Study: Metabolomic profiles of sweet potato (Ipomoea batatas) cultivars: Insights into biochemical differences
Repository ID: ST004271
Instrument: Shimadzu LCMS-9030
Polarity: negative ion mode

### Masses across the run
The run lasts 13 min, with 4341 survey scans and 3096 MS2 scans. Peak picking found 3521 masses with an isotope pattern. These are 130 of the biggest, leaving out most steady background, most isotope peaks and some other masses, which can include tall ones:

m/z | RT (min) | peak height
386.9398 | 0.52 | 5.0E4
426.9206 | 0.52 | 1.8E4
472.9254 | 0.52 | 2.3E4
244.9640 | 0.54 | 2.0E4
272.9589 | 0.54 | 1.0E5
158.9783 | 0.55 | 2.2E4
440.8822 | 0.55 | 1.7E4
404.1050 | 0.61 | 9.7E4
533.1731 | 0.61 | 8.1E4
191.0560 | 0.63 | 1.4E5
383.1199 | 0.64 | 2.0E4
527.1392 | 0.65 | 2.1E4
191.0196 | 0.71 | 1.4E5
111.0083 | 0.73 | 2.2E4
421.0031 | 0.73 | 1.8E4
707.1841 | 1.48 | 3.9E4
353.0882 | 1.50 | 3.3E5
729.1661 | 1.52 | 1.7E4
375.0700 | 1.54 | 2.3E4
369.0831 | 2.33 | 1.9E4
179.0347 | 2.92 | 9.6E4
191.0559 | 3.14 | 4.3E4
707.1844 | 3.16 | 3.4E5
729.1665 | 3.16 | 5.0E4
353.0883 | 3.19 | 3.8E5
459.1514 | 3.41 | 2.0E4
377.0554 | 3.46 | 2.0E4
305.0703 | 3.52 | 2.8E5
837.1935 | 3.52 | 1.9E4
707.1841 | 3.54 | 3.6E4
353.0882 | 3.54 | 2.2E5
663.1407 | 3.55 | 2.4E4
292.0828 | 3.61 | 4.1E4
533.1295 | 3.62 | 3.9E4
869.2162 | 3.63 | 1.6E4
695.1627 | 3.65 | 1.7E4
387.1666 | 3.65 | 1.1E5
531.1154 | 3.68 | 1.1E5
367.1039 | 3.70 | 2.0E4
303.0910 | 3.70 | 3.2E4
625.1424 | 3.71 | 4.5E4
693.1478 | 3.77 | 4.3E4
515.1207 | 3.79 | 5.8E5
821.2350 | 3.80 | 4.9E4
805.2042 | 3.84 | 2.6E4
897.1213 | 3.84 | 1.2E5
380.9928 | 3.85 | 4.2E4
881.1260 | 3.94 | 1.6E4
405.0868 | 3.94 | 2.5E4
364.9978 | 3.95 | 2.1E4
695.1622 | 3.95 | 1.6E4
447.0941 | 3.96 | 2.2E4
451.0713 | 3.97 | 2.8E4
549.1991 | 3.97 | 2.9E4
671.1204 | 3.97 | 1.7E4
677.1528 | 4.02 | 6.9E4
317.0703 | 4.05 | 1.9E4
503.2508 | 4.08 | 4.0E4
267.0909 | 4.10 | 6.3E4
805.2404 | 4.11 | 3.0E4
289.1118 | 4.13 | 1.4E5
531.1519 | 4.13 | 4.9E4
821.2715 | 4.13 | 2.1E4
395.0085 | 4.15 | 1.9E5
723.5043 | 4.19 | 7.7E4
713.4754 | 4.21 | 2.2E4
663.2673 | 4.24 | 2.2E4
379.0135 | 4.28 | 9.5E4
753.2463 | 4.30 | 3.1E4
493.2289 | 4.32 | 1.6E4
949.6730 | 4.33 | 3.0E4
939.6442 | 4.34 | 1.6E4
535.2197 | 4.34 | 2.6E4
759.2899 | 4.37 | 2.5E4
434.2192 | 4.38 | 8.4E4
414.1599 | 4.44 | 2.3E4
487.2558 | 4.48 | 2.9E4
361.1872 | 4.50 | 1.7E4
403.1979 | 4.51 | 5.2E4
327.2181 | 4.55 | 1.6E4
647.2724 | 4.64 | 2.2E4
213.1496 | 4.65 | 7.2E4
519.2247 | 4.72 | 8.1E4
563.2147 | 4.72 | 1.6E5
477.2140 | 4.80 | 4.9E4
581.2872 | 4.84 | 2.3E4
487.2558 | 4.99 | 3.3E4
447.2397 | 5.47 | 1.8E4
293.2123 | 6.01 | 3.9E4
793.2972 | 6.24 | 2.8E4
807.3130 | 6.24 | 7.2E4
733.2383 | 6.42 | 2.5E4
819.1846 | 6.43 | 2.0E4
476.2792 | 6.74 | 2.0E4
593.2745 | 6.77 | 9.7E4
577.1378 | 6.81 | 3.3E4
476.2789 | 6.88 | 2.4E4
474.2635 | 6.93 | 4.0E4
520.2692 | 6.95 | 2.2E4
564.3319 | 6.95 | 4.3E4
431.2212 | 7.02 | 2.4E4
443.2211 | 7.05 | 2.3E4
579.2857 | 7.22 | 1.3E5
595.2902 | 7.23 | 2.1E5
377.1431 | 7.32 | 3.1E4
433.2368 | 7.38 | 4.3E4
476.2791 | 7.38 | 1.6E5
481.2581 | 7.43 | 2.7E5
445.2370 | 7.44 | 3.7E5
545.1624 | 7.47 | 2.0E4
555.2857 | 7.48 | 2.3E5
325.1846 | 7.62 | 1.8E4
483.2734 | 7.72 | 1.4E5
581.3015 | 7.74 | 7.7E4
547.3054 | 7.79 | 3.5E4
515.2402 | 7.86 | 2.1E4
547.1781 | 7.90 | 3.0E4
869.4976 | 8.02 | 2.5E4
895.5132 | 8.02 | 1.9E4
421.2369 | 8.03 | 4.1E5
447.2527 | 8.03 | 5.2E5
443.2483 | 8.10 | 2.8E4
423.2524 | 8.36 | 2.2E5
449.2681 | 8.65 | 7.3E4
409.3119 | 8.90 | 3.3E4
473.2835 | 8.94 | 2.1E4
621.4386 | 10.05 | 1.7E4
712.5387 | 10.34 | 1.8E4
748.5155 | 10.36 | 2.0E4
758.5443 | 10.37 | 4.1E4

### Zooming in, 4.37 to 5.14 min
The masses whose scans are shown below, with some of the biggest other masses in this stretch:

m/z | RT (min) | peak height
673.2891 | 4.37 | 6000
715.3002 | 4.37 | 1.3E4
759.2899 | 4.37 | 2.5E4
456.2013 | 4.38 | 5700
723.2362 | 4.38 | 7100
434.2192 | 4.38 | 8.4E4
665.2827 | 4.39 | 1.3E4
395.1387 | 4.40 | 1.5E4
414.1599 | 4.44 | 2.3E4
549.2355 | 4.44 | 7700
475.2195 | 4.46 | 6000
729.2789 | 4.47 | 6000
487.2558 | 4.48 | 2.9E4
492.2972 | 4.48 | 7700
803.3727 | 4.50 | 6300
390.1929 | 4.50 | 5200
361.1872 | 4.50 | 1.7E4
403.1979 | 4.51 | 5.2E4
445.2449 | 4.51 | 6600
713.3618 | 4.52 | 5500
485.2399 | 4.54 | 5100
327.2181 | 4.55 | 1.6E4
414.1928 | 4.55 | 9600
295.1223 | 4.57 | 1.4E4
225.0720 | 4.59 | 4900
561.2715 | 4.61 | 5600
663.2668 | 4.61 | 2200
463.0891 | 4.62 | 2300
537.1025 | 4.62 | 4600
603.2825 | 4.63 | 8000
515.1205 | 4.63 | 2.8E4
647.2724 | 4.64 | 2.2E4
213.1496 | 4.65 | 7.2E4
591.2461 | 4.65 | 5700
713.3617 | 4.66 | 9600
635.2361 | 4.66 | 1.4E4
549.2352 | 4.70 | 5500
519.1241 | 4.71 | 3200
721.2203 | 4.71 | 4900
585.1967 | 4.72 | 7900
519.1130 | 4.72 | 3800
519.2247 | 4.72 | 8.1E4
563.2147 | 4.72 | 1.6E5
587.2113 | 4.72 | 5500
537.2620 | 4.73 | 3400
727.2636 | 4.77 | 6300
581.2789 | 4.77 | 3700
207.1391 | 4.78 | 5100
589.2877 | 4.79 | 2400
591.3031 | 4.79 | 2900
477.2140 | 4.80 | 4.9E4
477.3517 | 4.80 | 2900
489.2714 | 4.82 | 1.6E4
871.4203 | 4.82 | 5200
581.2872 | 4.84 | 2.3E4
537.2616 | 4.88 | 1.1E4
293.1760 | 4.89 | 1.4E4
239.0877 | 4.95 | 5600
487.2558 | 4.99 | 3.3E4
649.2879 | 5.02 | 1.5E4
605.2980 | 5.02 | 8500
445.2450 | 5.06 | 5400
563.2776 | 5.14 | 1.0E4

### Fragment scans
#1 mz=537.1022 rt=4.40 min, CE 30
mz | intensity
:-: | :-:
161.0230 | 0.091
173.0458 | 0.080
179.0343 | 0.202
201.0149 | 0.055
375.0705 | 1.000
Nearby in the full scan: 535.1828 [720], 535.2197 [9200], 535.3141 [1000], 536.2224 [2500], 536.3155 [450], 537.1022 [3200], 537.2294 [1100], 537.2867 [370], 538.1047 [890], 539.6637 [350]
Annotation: Likely 3,4-di-O-caffeoylquinic acid, O=C(C=Cc1ccc(O)c(O)c1)OC1CC(O)(C(=O)O)CC(O)C1OC(=O)C=Cc1ccc(O)c(O)c1 (C25H24O12, [M+Na-2H]-). Likely class: Organooxygen compounds. This ion alone may not settle the call.
Annotated peaks:
  173.0458: C7H9O5-
  179.0343: C9H7O4- caffeate

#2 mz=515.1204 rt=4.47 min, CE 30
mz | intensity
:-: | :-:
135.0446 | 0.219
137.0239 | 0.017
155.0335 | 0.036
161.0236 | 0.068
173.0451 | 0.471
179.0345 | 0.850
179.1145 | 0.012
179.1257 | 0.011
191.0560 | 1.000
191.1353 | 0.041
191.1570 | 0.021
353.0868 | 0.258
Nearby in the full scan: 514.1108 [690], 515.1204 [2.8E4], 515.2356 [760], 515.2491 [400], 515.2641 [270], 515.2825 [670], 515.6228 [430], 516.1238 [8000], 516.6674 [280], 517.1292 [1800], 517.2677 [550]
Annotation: Likely 3,4-di-O-caffeoylquinic acid, O=C(C=Cc1ccc(O)c(O)c1)OC1CC(O)(C(=O)O)CC(O)C1OC(=O)C=Cc1ccc(O)c(O)c1 (C25H24O12, [M-H]-). Likely class: Organooxygen compounds.
Chance of each structure for C25H24O12 [M-H]-:
  0.70 3,4-di-O-caffeoylquinic acid, O=C(C=Cc1ccc(O)c(O)c1)OC1CC(O)(C(=O)O)CC(O)C1OC(=O)C=Cc1ccc(O)c(O)c1
  0.05 Isochlorogenic acid A, O=C(C=Cc1ccc(O)c(O)c1)OC1CC(O)(C(=O)O)CC(OC(=O)C=Cc2ccc(O)c(O)c2)C1O
  0.25 other
Annotated peaks:
  135.0446: C8H7O2- (piece *C=Cc1ccc(O)c(O)c1)
  161.0236: C9H5O3- (piece *C(=O)C=Cc1ccc(O)c(O)c1)
  173.0451: C7H9O5-
  179.0345: C9H7O4- caffeate
  191.0560: C7H11O6- quinate
  353.0868: C16H17O9-

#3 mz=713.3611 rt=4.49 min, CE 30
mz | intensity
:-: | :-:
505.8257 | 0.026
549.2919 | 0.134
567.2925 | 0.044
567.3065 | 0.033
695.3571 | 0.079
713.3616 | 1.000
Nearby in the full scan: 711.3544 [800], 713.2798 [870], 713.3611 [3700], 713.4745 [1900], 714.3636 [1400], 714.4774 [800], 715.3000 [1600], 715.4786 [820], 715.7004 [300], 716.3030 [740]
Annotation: Best ion formula, uncertain: C32H57O17-. A better scan would help confirm this.

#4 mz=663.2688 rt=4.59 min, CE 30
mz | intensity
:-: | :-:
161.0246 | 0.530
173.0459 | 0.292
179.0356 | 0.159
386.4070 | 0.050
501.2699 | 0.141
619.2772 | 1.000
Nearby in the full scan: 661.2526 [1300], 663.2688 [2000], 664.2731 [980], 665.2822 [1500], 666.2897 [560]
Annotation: C33H43O14-; most likely C33H44O14 as [M-H]-. No structure assigned.
Annotated peaks:
  161.0246: C9H5O3-
  173.0459: C7H9O5-
  179.0356: C9H7O4-
  619.2772: C32H43O12-

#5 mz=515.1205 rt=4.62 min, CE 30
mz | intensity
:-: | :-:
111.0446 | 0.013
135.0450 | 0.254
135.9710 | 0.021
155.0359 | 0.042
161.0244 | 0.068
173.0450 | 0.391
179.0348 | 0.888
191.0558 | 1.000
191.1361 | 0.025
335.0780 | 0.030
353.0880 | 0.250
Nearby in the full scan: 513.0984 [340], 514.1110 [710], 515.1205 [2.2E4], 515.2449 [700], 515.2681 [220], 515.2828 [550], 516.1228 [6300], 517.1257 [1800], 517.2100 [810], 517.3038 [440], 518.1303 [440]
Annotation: Likely 3,4-di-O-caffeoylquinic acid, O=C(C=Cc1ccc(O)c(O)c1)OC1CC(O)(C(=O)O)CC(O)C1OC(=O)C=Cc1ccc(O)c(O)c1 (C25H24O12, [M-H]-). Likely class: Organooxygen compounds.
Chance of each structure for C25H24O12 [M-H]-:
  0.70 3,4-di-O-caffeoylquinic acid, O=C(C=Cc1ccc(O)c(O)c1)OC1CC(O)(C(=O)O)CC(O)C1OC(=O)C=Cc1ccc(O)c(O)c1
  0.05 Isochlorogenic acid A, O=C(C=Cc1ccc(O)c(O)c1)OC1CC(O)(C(=O)O)CC(OC(=O)C=Cc2ccc(O)c(O)c2)C1O
  0.25 other
Annotated peaks:
  135.0450: C8H7O2- (piece *C=Cc1ccc(O)c(O)c1)
  161.0244: C9H5O3- (piece *C(=O)C=Cc1ccc(O)c(O)c1)
  173.0450: C7H9O5-
  179.0348: C9H7O4- caffeate
  191.0558: C7H11O6- quinate
  353.0880: C16H17O9-

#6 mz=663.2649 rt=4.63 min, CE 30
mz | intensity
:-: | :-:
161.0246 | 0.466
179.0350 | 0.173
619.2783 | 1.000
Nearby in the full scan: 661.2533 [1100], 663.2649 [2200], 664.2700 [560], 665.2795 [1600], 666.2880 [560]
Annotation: C33H43O14-; most likely C33H44O14 as [M-H]-. No structure assigned.
Annotated peaks:
  161.0246: C9H5O3-
  179.0350: C9H7O4-
  619.2783: C32H43O12-

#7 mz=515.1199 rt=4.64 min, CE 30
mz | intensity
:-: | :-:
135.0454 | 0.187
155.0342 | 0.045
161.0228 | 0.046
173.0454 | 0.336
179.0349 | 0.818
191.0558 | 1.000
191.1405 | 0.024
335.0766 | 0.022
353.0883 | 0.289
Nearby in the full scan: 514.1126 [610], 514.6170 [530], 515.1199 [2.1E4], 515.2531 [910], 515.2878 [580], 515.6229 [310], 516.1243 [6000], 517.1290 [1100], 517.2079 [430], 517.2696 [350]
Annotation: Likely 3,4-di-O-caffeoylquinic acid, O=C(C=Cc1ccc(O)c(O)c1)OC1CC(O)(C(=O)O)CC(O)C1OC(=O)C=Cc1ccc(O)c(O)c1 (C25H24O12, [M-H]-). Likely class: Organooxygen compounds.
Chance of each structure for C25H24O12 [M-H]-:
  0.70 3,4-di-O-caffeoylquinic acid, O=C(C=Cc1ccc(O)c(O)c1)OC1CC(O)(C(=O)O)CC(O)C1OC(=O)C=Cc1ccc(O)c(O)c1
  0.05 Isochlorogenic acid A, O=C(C=Cc1ccc(O)c(O)c1)OC1CC(O)(C(=O)O)CC(OC(=O)C=Cc2ccc(O)c(O)c2)C1O
  0.25 other
Annotated peaks:
  135.0454: C8H7O2- (piece *C=Cc1ccc(O)c(O)c1)
  155.0342: C7H7O4-
  173.0454: C7H9O5-
  179.0349: C9H7O4- caffeate
  191.0558: C7H11O6- quinate
  353.0883: C16H17O9-

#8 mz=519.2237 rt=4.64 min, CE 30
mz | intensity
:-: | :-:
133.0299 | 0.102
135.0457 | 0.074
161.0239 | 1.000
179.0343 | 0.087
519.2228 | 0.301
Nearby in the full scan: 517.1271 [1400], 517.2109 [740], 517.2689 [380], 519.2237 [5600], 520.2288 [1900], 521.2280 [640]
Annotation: Best ion formula, uncertain: C27H35O10-.
Annotated peaks:
  133.0299: C8H5O2-
  135.0457: C8H7O2-
  161.0239: C9H5O3-
  179.0343: C9H7O4-
  519.2228: C27H35O10- (precursor)

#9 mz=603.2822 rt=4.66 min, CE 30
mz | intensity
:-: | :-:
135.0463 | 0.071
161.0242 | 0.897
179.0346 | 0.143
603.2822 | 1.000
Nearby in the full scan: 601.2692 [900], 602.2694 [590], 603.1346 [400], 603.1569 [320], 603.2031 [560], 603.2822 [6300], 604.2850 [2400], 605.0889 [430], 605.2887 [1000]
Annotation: Best ion formula, uncertain: C32H43O11-.
Annotated peaks:
  161.0242: C9H5O3-
  179.0346: C9H7O4-
  603.2822: C32H43O11- (precursor)

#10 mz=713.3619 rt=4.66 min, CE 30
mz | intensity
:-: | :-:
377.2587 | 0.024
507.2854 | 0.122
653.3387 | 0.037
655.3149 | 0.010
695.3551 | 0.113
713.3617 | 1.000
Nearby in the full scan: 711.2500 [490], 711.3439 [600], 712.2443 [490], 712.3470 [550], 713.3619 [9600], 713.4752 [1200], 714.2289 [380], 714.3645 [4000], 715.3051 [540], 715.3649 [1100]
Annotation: Best ion formula, uncertain: C32H57O17-. A better scan would help confirm this.

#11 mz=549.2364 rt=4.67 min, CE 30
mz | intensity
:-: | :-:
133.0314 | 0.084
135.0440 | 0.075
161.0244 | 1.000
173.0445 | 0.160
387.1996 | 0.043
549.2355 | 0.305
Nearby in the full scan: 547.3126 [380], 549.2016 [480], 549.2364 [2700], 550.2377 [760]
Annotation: Best ion formula, uncertain: C28H37O11-. A better scan would help confirm this.
Annotated peaks:
  161.0244: C9H5O3-
  173.0445: C7H9O5-
  549.2355: C28H37O11- (precursor)

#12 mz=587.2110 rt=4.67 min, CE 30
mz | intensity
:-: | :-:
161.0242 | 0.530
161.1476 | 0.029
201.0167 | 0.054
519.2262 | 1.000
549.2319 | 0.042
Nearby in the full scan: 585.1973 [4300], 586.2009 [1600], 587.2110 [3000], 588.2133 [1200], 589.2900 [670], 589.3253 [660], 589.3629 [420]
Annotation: Best ion formula, uncertain: C28H36NaO12-. This ion alone may not settle the call.

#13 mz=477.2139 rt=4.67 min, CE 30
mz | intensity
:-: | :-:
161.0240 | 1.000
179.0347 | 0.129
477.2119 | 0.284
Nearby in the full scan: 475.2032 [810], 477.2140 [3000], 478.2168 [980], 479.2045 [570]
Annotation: C25H33O9-; most likely C25H34O9 as [M-H]-. No structure assigned.
Annotated peaks:
  161.0240: C9H5O3-
  179.0347: C9H7O4-
  477.2119: C25H33O9- (precursor)

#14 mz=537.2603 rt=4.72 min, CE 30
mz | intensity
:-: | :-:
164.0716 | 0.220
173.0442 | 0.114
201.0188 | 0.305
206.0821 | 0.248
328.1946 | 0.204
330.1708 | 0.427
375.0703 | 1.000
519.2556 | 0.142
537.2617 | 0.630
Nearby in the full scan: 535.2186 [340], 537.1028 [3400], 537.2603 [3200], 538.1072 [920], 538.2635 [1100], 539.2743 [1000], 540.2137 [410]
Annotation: Best ion formula, uncertain: C30H37N2O7-. The spectrum may be mixed.
Annotated peaks:
  164.0716: C9H10NO2-
  206.0821: C11H12NO3-
  328.1946: C23H24N2-•
  330.1708: C19H24NO4-
  537.2617: C30H37N2O7- (precursor)

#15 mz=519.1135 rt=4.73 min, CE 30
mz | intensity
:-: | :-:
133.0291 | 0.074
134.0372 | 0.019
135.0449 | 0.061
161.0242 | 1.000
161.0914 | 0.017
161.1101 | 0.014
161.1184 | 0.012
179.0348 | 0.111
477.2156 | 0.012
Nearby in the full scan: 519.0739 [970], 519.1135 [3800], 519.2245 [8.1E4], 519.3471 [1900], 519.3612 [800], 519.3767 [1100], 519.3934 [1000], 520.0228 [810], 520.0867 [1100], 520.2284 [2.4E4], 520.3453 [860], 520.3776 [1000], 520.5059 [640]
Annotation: Ion formula C24H23O13-; adduct and structure open.
Annotated peaks:
  133.0291: C8H5O2-
  135.0449: C8H7O2-
  161.0242: C9H5O3-
  179.0348: C9H7O4-

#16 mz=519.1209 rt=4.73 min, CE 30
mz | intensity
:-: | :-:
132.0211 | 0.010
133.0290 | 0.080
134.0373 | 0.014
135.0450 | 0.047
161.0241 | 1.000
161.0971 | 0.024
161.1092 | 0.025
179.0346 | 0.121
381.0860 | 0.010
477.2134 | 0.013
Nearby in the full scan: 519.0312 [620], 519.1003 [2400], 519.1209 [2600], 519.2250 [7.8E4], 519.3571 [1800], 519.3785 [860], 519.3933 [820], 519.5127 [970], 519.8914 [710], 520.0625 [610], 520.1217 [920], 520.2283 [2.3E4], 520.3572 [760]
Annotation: Tentative formulas, best first: C21H29O11P2-, score 0.70. The first would be C21H30O11P2 as [M-H]-. Assuming C21H29O11P2-: assigned ions: 179.0346 C9H7O4-, 161.0241 C9H5O3-, 135.0450 C8H7O2-, 133.0290 C8H5O2-. The spectrum may be mixed.

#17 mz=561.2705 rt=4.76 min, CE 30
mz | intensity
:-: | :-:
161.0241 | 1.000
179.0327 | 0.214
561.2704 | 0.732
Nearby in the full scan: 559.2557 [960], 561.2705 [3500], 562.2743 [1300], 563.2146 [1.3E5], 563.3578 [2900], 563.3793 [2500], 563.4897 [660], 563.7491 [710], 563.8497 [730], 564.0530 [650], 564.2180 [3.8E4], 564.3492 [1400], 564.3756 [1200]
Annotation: Ion formula C30H41O10-; adduct and structure open. Likely class: Prenol lipids.
Annotated peaks:
  161.0241: C9H5O3-
  561.2704: C30H41O10- (precursor)

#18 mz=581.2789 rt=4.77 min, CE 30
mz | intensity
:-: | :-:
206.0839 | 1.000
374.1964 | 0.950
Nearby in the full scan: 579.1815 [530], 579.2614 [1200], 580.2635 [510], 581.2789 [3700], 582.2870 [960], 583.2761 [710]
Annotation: Best ion formula, uncertain: C30H43O11-. What was isolated is the M+2 isotope of that ion.

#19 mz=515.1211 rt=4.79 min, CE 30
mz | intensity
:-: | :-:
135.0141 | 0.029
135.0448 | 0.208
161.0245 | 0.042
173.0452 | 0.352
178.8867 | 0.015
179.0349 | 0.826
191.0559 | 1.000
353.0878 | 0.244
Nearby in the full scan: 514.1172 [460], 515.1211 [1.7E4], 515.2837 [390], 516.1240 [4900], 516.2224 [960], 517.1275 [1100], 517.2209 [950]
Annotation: Likely 3,4-di-O-caffeoylquinic acid, O=C(C=Cc1ccc(O)c(O)c1)OC1CC(O)(C(=O)O)CC(O)C1OC(=O)C=Cc1ccc(O)c(O)c1 (C25H24O12, [M-H]-). Likely class: Organooxygen compounds.
Chance of each structure for C25H24O12 [M-H]-:
  0.70 3,4-di-O-caffeoylquinic acid, O=C(C=Cc1ccc(O)c(O)c1)OC1CC(O)(C(=O)O)CC(O)C1OC(=O)C=Cc1ccc(O)c(O)c1
  0.05 Isochlorogenic acid A, O=C(C=Cc1ccc(O)c(O)c1)OC1CC(O)(C(=O)O)CC(OC(=O)C=Cc2ccc(O)c(O)c2)C1O
  0.25 other
Annotated peaks:
  135.0448: C8H7O2- (piece *C=Cc1ccc(O)c(O)c1)
  161.0245: C9H5O3- (piece *C(=O)C=Cc1ccc(O)c(O)c1)
  173.0452: C7H9O5-
  179.0349: C9H7O4- caffeate
  191.0559: C7H11O6- quinate
  353.0878: C16H17O9-

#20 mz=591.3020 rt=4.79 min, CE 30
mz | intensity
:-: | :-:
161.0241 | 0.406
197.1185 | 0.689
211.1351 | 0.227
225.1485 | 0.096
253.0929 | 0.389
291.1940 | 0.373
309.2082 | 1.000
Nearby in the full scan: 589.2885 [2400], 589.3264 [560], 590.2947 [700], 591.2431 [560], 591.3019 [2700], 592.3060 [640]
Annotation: Best ion formula, uncertain: C28H47O13-.
Annotated peaks:
  161.0241: C9H5O3-
  197.1185: C11H17O3-
  225.1485: C13H21O3-
  253.0929: C9H17O8-
  309.2082: C18H29O4-

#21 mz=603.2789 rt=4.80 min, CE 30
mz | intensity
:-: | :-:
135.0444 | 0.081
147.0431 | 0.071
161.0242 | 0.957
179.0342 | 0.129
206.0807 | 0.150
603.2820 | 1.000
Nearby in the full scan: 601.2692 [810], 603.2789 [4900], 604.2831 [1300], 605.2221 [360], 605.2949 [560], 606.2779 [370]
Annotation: Best ion formula, uncertain: C32H43O11-.
Annotated peaks:
  135.0444: C8H7O2-
  161.0242: C9H5O3-
  179.0342: C9H7O4-
  603.2820: C32H43O11- (precursor)

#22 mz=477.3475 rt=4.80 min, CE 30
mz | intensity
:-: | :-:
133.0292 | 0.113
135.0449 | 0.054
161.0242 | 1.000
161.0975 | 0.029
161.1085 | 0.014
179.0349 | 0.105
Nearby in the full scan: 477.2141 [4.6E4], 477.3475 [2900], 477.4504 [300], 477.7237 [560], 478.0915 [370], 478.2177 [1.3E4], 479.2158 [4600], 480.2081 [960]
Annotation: Tentative formulas, best first: C24H50N2O5P-, score 0.08. The spectrum may be mixed.

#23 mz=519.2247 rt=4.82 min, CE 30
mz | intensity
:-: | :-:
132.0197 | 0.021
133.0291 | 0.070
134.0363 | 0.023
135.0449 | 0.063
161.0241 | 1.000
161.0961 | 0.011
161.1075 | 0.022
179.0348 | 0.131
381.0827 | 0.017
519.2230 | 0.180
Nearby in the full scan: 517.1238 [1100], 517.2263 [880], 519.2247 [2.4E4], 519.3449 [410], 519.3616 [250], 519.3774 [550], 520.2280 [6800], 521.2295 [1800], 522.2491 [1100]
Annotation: Best ion formula, uncertain: C27H35O10-.
Annotated peaks:
  133.0291: C8H5O2-
  135.0449: C8H7O2-
  161.0241: C9H5O3-
  179.0348: C9H7O4-
  519.2230: C27H35O10- (precursor)

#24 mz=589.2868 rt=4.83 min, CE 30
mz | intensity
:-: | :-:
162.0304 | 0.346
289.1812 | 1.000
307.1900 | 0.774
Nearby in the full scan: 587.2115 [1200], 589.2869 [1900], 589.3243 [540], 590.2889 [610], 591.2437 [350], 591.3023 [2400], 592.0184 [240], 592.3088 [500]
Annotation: Best ion formula, uncertain: C28H45O13-. A better scan would help confirm this.
Annotated peaks:
  289.1812: C18H25O3-
  307.1900: C18H27O4-

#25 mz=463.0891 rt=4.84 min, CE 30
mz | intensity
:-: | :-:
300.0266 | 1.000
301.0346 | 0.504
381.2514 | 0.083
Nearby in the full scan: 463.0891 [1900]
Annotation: [M-H]- of C21H20O12; probably Hyperoside, O=c1c(OC2OC(CO)C(O)C(O)C2O)c(-c2ccc(O)c(O)c2)oc2cc(O)cc(O)c12 or a near isomer. Likely class: Flavonoids.
Chance of each structure for C21H20O12 [M-H]-:
  0.28 Hyperoside, O=c1c(OC2OC(CO)C(O)C(O)C2O)c(-c2ccc(O)c(O)c2)oc2cc(O)cc(O)c12
  0.09 Isoquercitroside, O=c1c(OC2OC(C(O)CO)C(O)C2O)c(-c2ccc(O)c(O)c2)oc2cc(O)cc(O)c12
  0.63 other
Annotated peaks:
  300.0266: C15H8O7-•
  301.0346: C15H9O7-

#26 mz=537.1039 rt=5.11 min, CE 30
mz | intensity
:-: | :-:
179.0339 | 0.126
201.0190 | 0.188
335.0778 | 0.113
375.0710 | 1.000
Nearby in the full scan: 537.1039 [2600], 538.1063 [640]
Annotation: Tentatively 3,4-di-O-caffeoylquinic acid, O=C(C=Cc1ccc(O)c(O)c1)OC1CC(O)(C(=O)O)CC(O)C1OC(=O)C=Cc1ccc(O)c(O)c1 (C25H24O12, [M+Na-2H]-). This ion alone may not settle the call.
Annotated peaks:
  179.0339: C9H7O4-
  335.0778: C16H15O8-

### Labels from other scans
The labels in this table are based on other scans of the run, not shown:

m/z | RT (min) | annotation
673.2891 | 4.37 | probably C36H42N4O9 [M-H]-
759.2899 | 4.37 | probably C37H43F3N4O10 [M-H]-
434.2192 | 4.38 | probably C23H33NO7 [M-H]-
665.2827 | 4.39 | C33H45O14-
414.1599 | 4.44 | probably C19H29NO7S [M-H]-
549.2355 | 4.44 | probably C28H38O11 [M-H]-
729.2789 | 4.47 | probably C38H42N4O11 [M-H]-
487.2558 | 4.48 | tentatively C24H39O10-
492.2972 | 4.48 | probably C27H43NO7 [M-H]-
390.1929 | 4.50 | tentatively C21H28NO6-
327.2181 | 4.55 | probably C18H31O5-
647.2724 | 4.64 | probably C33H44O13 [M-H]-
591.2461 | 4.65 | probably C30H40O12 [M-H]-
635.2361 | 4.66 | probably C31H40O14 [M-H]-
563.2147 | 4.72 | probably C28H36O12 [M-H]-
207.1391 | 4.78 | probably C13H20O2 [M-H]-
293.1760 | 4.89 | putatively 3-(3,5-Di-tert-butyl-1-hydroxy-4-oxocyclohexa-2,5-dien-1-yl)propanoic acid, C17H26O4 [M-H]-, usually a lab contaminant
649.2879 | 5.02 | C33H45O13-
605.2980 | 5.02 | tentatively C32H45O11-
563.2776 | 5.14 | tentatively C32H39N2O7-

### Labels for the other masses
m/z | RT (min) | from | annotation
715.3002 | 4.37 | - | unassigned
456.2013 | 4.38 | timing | probably [M+Na-2H]- of the molecule that gives 434.2192 (C23H33NO7)
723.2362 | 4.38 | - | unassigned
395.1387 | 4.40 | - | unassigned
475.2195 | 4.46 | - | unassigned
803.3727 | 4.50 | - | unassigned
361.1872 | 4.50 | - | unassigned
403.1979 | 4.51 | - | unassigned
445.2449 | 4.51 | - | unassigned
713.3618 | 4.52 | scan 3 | tentatively C32H57O17-
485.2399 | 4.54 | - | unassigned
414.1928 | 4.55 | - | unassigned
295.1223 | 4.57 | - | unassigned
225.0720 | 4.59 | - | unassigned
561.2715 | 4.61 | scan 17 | C30H41O10-
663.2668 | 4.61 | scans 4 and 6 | probably C33H44O14 [M-H]-
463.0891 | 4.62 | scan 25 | likely Hyperoside or an isomer, C21H20O12 [M-H]-
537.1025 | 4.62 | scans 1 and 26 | likely 3,4-di-O-caffeoylquinic acid, C25H24O12 [M+Na-2H]-
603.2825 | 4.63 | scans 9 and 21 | tentatively C32H43O11-
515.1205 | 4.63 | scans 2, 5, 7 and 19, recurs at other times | likely 3,4-di-O-caffeoylquinic acid, C25H24O12 [M-H]- (perhaps background, or a peak's tail)
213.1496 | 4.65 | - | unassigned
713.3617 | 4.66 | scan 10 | tentatively C32H57O17-
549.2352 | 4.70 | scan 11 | tentatively C28H37O11-
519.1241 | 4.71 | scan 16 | unassigned
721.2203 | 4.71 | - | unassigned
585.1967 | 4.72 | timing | probably [M+Na-2H]- of the molecule that gives 563.2147 (C28H36O12)
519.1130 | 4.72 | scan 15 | C24H23O13-
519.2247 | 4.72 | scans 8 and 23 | tentatively C27H35O10-
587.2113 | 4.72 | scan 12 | tentatively C28H36NaO12-
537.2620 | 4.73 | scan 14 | tentatively C30H37N2O7- (the spectrum may be mixed)
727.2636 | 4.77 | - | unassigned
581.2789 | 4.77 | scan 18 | perhaps an isotope peak of C30H43O11-
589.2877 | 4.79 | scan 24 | tentatively C28H45O13-
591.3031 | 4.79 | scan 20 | tentatively C28H47O13-
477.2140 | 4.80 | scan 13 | probably C25H34O9 [M-H]-
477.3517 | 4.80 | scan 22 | unassigned
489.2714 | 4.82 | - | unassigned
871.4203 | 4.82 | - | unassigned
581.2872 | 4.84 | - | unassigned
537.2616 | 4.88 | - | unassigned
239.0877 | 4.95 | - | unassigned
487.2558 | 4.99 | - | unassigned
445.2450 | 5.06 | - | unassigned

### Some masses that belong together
- At 4.38 min, 2 masses probably come from one molecule, C23H33NO7: 434.2192 [M-H]- and 456.2013 [M+Na-2H]-.
- At 4.72 min, 2 masses probably come from one molecule, C28H36O12: 563.2147 [M-H]- and 585.1967 [M+Na-2H]-.